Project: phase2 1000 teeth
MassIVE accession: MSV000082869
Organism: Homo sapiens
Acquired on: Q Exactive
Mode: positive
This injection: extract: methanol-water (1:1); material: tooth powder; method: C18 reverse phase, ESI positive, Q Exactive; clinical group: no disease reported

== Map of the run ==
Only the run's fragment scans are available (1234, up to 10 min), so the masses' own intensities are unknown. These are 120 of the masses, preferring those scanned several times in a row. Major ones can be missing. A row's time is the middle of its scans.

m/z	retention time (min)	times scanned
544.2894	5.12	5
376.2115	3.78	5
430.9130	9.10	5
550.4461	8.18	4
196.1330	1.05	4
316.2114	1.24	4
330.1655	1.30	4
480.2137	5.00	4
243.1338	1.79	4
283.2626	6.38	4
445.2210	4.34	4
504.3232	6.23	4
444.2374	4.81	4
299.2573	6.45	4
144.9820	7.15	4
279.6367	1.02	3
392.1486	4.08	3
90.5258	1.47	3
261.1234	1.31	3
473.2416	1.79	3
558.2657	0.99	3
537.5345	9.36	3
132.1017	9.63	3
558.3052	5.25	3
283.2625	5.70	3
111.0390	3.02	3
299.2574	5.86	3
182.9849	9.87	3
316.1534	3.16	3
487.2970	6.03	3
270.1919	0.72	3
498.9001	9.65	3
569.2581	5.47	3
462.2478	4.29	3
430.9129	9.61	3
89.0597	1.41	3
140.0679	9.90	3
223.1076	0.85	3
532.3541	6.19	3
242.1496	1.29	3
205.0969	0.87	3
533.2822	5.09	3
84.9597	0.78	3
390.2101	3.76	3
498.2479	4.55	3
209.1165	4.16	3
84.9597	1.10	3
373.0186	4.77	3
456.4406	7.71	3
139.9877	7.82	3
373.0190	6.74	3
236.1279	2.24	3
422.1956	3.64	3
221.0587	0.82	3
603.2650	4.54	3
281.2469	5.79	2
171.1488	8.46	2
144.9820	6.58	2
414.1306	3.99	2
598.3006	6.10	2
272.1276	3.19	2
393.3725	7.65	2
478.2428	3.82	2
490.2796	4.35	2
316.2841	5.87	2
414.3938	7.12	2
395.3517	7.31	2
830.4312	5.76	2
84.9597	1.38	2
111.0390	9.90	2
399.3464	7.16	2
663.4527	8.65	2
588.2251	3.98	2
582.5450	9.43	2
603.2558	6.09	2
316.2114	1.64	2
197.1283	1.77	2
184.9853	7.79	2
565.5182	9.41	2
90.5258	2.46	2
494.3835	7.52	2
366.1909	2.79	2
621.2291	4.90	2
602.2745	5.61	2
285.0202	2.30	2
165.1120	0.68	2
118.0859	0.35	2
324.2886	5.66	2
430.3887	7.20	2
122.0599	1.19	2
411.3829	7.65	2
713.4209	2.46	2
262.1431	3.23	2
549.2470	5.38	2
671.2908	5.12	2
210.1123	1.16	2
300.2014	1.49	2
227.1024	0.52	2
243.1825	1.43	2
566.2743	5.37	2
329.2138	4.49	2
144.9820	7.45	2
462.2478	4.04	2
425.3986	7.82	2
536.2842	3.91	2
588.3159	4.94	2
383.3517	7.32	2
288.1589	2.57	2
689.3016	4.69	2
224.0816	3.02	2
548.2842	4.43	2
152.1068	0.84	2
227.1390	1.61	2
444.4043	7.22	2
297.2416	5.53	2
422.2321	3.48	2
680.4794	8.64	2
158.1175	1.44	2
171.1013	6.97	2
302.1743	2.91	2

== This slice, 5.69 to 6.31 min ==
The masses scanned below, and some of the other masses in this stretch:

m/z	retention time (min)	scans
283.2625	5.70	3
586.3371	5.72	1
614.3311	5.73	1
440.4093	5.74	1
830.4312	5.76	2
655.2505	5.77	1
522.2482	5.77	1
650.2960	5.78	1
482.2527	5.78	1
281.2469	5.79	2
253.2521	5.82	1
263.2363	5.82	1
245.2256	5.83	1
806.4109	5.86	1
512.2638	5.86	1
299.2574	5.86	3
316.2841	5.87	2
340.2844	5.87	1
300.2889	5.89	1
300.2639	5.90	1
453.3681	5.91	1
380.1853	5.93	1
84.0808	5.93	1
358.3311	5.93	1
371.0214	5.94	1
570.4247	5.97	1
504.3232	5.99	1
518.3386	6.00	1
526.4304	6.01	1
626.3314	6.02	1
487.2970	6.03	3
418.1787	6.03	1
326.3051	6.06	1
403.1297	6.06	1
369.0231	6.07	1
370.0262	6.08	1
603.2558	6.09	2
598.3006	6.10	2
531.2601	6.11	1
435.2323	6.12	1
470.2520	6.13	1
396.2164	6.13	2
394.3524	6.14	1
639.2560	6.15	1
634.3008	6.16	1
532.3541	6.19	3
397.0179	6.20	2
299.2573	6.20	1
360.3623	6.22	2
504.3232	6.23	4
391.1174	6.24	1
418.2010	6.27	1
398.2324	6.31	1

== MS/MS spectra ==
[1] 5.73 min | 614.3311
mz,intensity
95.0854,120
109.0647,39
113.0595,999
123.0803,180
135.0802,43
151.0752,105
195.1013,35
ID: Ion formula probably C34H48NO9+. This ion alone may not settle the call. (p = 0.62)

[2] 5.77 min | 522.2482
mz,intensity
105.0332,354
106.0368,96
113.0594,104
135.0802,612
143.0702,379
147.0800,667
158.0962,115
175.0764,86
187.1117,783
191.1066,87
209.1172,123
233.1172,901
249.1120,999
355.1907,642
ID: By mass alone: 158.0962 C11H12N+, 143.0702 C7H11O3+, 135.0802 C9H11O+. Formula candidates: C30H36NO7+, score 0.68. The first would be C30H35NO7 as [M+H]+. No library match.

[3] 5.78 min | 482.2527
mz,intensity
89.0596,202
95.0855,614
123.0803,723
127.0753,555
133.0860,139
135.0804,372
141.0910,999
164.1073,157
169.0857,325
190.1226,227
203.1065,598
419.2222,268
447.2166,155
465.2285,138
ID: The ion is best explained as C28H36NO6+.

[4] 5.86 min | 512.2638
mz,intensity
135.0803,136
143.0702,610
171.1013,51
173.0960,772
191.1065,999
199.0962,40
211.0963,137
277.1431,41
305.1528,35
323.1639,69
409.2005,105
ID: Composition C29H38NO7+; not identified further. (p = 0.99) Likely class: Benzene and substituted derivatives.

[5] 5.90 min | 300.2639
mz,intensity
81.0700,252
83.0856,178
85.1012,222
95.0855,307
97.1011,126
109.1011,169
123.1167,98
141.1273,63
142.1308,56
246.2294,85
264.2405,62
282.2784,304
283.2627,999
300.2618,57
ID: By mass alone: 109.1011 C8H13+, 95.0855 C7H11+, 85.1012 C6H13+, 83.0856 C6H11+, 81.0700 C6H9+. No confident formula. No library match.

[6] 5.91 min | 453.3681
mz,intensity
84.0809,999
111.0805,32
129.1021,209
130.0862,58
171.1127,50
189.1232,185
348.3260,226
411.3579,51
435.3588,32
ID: Likely formula C26H48N2O4 ([M+H]+, ion C26H49N2O4+). (p = 0.97) Likely class: Carboxylic acids and derivatives.

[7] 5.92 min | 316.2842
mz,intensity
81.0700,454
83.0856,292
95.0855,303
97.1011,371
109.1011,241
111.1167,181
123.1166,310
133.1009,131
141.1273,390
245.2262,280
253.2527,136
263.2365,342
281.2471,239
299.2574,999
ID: Composition C18H38NO3+; not identified further. (p = 1.00) Likely class: Fatty Acyls.

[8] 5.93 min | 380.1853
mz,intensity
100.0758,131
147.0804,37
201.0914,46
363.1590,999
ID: Losses from the precursor: NH3 to 363.1590. Ion formula probably C23H26NO4+. (p = 0.88)

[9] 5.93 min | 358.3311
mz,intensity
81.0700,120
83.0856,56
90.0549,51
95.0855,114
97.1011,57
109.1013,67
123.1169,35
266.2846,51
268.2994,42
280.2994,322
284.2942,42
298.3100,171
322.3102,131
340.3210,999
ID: Losses from the precursor: H2O to 340.3210, 2 H2O to 322.3102, C2H4O2 to 298.3100. Likely the lipid Cer 21:0;O2 (C21H43NO3, [M+H]+). (p = 0.76)

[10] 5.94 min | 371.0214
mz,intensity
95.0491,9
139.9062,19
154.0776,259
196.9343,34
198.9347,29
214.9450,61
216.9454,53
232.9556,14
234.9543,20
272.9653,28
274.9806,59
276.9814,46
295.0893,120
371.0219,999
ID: Likely inorganic or metal-containing ion. (p = 0.80)

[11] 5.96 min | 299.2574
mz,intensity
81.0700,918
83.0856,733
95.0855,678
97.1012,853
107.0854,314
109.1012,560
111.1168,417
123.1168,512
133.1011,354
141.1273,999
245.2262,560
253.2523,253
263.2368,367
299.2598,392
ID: Composition C18H35O3+; not identified further. (p = 1.00)

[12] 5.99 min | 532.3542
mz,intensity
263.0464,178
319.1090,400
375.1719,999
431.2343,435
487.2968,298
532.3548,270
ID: Losses from the precursor: C2H7N to 487.2968. Formula candidates: C31H51NO4P+, score 0.37. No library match.

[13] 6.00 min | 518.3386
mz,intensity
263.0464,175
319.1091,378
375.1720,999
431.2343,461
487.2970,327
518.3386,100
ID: Losses from the precursor: CH5N to 487.2970. Formula candidates: C30H49NO4P+, score 0.41. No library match.

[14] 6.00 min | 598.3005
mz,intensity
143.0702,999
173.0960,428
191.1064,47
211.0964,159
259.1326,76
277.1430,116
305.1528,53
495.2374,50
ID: Tentatively C=C(C)C(=O)OCC(O)COc1ccc(C(C)(C)c2ccc(OCC(COC(=O)C(=C)C)OC(=O)C(=C)C)cc2)cc1 (C33H40O9, [M+NH4]+). (p = 0.70). Likely class: Benzene and substituted derivatives.
Chance of each structure for C33H40O9 [M+NH4]+:
C=C(C)C(=O)OCC(O)COc1ccc(C(C)(C)c2ccc(OCC(COC(=O)C(=C)C)OC(=O)C(=C)C)cc2)cc1: 0.70
C=C(C)OC(=O)CC(O)COc1ccc(C(C)(C)c2ccc(OCC(COC(=O)C(=C)C)OC(=O)C(=C)C)cc2)cc1: 0.05
not listed: 0.25

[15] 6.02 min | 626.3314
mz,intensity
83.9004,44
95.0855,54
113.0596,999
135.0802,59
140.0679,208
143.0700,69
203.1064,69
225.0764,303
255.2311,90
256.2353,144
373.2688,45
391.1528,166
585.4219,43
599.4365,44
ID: By mass alone: 143.0700 C7H11O3+, 135.0802 C9H11O+, 113.0596 C6H9O2+, 95.0855 C7H11+. No confident formula. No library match.

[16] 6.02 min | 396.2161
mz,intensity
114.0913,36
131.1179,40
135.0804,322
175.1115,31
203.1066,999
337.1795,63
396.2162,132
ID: Ion formula probably C24H30NO4+. (p = 0.88) Likely class: Benzene and substituted derivatives.

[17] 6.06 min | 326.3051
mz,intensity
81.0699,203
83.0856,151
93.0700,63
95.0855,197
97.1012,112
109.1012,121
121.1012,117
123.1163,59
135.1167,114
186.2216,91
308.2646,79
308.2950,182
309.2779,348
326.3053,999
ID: Losses from the precursor: NH3 to 309.2779, H2O to 308.2950. A weak lead: NAE 18:1, C20H39NO2, [M+H]+. (p = 0.52)

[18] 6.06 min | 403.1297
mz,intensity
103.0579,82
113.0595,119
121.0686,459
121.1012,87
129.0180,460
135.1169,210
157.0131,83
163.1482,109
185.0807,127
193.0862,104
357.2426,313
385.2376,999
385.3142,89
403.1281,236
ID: By mass alone: 163.1482 C12H19+, 135.1169 C10H15+, 121.1012 C9H13+, 113.0595 C6H9O2+. No confident formula. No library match.

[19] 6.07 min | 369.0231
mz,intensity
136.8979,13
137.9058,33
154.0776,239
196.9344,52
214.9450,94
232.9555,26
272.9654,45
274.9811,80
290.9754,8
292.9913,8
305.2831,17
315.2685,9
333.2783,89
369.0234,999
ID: Likely inorganic or metal-containing ion. (p = 0.80)

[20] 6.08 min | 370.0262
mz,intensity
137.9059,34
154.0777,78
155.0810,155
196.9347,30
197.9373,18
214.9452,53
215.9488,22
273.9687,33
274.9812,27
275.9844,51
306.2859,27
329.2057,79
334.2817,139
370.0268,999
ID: Likely inorganic or metal-containing ion. (p = 0.80)

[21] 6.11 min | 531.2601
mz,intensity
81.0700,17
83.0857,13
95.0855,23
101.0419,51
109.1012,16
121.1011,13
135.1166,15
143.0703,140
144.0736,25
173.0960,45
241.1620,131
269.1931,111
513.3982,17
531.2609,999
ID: Ion formula probably C29H39O9+. This scan alone may not settle the call.

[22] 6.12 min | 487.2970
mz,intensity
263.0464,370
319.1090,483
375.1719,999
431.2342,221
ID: Losses from the precursor: C4H8 to 431.2342. Tentatively CC(C)(C)c1cc2c(c(C(C)(C)C)c1)OP(=O)(O)Oc1c(cc(C(C)(C)C)cc1C(C)(C)C)C2 (C29H43O4P, [M+H]+). (p = 0.54). Likely class: Organic phosphoric acids and derivatives.
Chance of each structure for C29H43O4P [M+H]+:
CC(C)(C)c1cc2c(c(C(C)(C)C)c1)OP(=O)(O)Oc1c(cc(C(C)(C)C)cc1C(C)(C)C)C2: 0.54
CC(C)(C)c1ccc2c(C(C)(C)C)c1Cc1c(C(C)(C)C)ccc(c1C(C)(C)C)OP(=O)(O)O2: 0.04
COP1(=O)Oc2c(cc(C(C)(C)C)cc2C(C)(C)C)-c2cc(C(C)(C)C)cc(C(C)(C)C)c2O1: 0.04
CC(C)(C)c1cc2c(c(C(C)(C)C)c1)Cc1c(cc(C(C)(C)C)cc1C(C)(C)C)OP(=O)(O)O2: 0.04
not listed: 0.34

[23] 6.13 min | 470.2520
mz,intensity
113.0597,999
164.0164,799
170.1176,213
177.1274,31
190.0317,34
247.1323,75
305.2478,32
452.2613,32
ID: Ion formula probably C25H37NNaO6+. This ion alone may not settle the call. (p = 0.54)

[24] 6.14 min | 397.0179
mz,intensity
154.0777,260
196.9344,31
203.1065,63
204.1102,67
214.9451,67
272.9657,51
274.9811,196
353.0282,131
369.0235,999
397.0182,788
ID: Losses from the precursor: CO to 369.0235, CO2 to 353.0282. Formula candidates: C19H14BrN2O3+, score 0.31. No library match.

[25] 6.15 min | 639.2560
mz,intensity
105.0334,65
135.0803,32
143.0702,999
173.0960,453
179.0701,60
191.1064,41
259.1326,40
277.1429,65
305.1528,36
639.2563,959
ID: Likely formula C36H40O9 ([M+Na]+, ion C36H40NaO9+). (p = 0.92) Likely class: Benzene and substituted derivatives. This ion alone may not settle the call.

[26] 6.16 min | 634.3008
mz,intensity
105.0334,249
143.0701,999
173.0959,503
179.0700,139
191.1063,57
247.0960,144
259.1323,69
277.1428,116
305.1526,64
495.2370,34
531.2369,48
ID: Comes out with scan 25, and the two masses fit one molecule, C36H40O9, as [M+Na]+ there and [M+NH4]+ here. So this ion is probably C36H44NO9+.

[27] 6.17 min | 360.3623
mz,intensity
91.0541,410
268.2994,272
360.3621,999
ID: [M]+ of C25H46N: Cetalkonium, CCCCCCCCCCCCCCCC[N+](C)(C)Cc1ccccc1, or an isomer much like it. (p = 0.97) Likely class: Benzene and substituted derivatives.

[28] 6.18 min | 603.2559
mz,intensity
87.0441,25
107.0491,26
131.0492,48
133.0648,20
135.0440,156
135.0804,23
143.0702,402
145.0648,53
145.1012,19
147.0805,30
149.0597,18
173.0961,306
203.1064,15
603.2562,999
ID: Comes out with scan 14, and together they fit one molecule, C33H40O9, as [M+NH4]+ there and [M+Na]+ here. Tentatively C=C(C)C(=O)OCC(O)COc1ccc(C(C)(C)c2ccc(OCC(COC(=O)C(=C)C)OC(=O)C(=C)C)cc2)cc1 (C33H40O9, [M+Na]+). (p = 0.53).
Chance of each structure for C33H40O9 [M+Na]+:
C=C(C)C(=O)OCC(O)COc1ccc(C(C)(C)c2ccc(OCC(COC(=O)C(=C)C)OC(=O)C(=C)C)cc2)cc1: 0.53
not listed: 0.47

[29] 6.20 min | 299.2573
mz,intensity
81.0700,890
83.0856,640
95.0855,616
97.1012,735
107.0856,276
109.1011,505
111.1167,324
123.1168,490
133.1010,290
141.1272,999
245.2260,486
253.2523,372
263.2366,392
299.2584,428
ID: Composition C18H35O3+; not identified further. (p = 1.00)

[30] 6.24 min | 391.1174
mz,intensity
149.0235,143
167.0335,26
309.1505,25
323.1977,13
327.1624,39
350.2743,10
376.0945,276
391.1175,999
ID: Ion formula probably C23H19O6+. (p = 0.84)

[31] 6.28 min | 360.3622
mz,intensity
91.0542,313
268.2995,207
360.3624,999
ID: [M]+ of C25H46N: Cetalkonium, CCCCCCCCCCCCCCCC[N+](C)(C)Cc1ccccc1, or an isomer much like it. (p = 0.97) Likely class: Benzene and substituted derivatives.

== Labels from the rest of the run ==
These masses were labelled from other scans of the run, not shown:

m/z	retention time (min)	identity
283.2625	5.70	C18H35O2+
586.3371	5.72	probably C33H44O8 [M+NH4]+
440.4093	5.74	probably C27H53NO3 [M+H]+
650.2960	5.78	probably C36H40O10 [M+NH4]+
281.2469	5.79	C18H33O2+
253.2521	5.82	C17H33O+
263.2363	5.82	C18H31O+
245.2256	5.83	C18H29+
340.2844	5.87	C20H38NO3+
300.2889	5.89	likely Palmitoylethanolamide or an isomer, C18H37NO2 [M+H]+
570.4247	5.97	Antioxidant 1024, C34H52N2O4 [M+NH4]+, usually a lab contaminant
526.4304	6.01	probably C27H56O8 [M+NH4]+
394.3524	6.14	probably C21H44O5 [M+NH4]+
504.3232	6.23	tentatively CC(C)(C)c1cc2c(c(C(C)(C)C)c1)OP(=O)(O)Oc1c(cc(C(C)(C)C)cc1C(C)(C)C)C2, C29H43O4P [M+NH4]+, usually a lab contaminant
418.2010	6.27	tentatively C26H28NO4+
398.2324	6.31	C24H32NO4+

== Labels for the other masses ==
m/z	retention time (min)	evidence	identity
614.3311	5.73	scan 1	tentatively C34H48NO9+
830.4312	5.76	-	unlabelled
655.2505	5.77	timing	probably [M+Na]+ of the molecule that gives 650.2960 (C36H40O10)
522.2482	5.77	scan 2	unlabelled
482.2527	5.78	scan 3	C28H36NO6+
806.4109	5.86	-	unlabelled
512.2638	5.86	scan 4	C29H38NO7+
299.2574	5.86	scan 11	C18H35O3+
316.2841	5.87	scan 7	C18H38NO3+
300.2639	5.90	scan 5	unlabelled
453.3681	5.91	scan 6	probably C26H48N2O4 [M+H]+
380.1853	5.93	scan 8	tentatively C23H26NO4+
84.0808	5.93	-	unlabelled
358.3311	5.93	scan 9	likely Cer 21:0;O2, C21H43NO3 [M+H]+
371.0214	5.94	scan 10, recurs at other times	probably an inorganic or metal-containing ion (perhaps background, or a peak's tail)
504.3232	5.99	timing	probably [M+NH4]+ of the molecule that gives 487.2970 (C29H43O4P), usually a lab contaminant
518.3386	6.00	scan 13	unlabelled
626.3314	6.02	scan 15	unlabelled
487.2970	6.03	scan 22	tentatively CC(C)(C)c1cc2c(c(C(C)(C)C)c1)OP(=O)(O)Oc1c(cc(C(C)(C)C)cc1C(C)(C)C)C2, C29H43O4P [M+H]+, usually a lab contaminant
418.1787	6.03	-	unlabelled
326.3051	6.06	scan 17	tentatively NAE 18:1, C20H39NO2 [M+H]+
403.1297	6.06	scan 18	unlabelled
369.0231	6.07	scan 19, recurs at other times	probably an inorganic or metal-containing ion (perhaps background, or a peak's tail)
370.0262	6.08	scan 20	probably an inorganic or metal-containing ion
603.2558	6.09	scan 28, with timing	probably [M+Na]+ of the molecule that gives 598.3006 (C33H40O9)
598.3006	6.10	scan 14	tentatively C=C(C)C(=O)OCC(O)COc1ccc(C(C)(C)c2ccc(OCC(COC(=O)C(=C)C)OC(=O)C(=C)C)cc2)cc1, C33H40O9 [M+NH4]+
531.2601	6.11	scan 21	tentatively C29H39O9+
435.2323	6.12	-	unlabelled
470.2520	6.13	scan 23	tentatively C25H37NNaO6+
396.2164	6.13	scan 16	tentatively C24H30NO4+
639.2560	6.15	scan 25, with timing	probably [M+Na]+ of the molecule that gives 634.3008 (C36H40O9)
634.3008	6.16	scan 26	probably C36H40O9 [M+NH4]+
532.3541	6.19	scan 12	unlabelled
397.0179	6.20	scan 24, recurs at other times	unlabelled (perhaps background, or a peak's tail)
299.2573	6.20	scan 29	C18H35O3+
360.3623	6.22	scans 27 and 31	Cetalkonium or an isomer, C25H46N [M]+, usually a lab contaminant
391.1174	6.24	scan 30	tentatively C23H19O6+

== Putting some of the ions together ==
- At 5.78 min, 2 masses probably come from one molecule, C36H40O10: 650.2960 [M+NH4]+ and 655.2505 [M+Na]+.
- At 6.03 min, 2 masses probably come from one molecule, tentatively CC(C)(C)c1cc2c(c(C(C)(C)C)c1)OP(=O)(O)Oc1c(cc(C(C)(C)C)cc1C(C)(C)C)C2 (C29H43O4P), usually a lab contaminant: 487.2970 [M+H]+ and 504.3232 [M+NH4]+.
- At 6.10 min, 2 masses probably come from one molecule, tentatively C=C(C)C(=O)OCC(O)COc1ccc(C(C)(C)c2ccc(OCC(COC(=O)C(=C)C)OC(=O)C(=C)C)cc2)cc1 (C33H40O9): 598.3006 [M+NH4]+ and 603.2558 [M+Na]+.
- At 6.16 min, 2 masses probably come from one molecule, C36H40O9: 634.3008 [M+NH4]+ and 639.2560 [M+Na]+.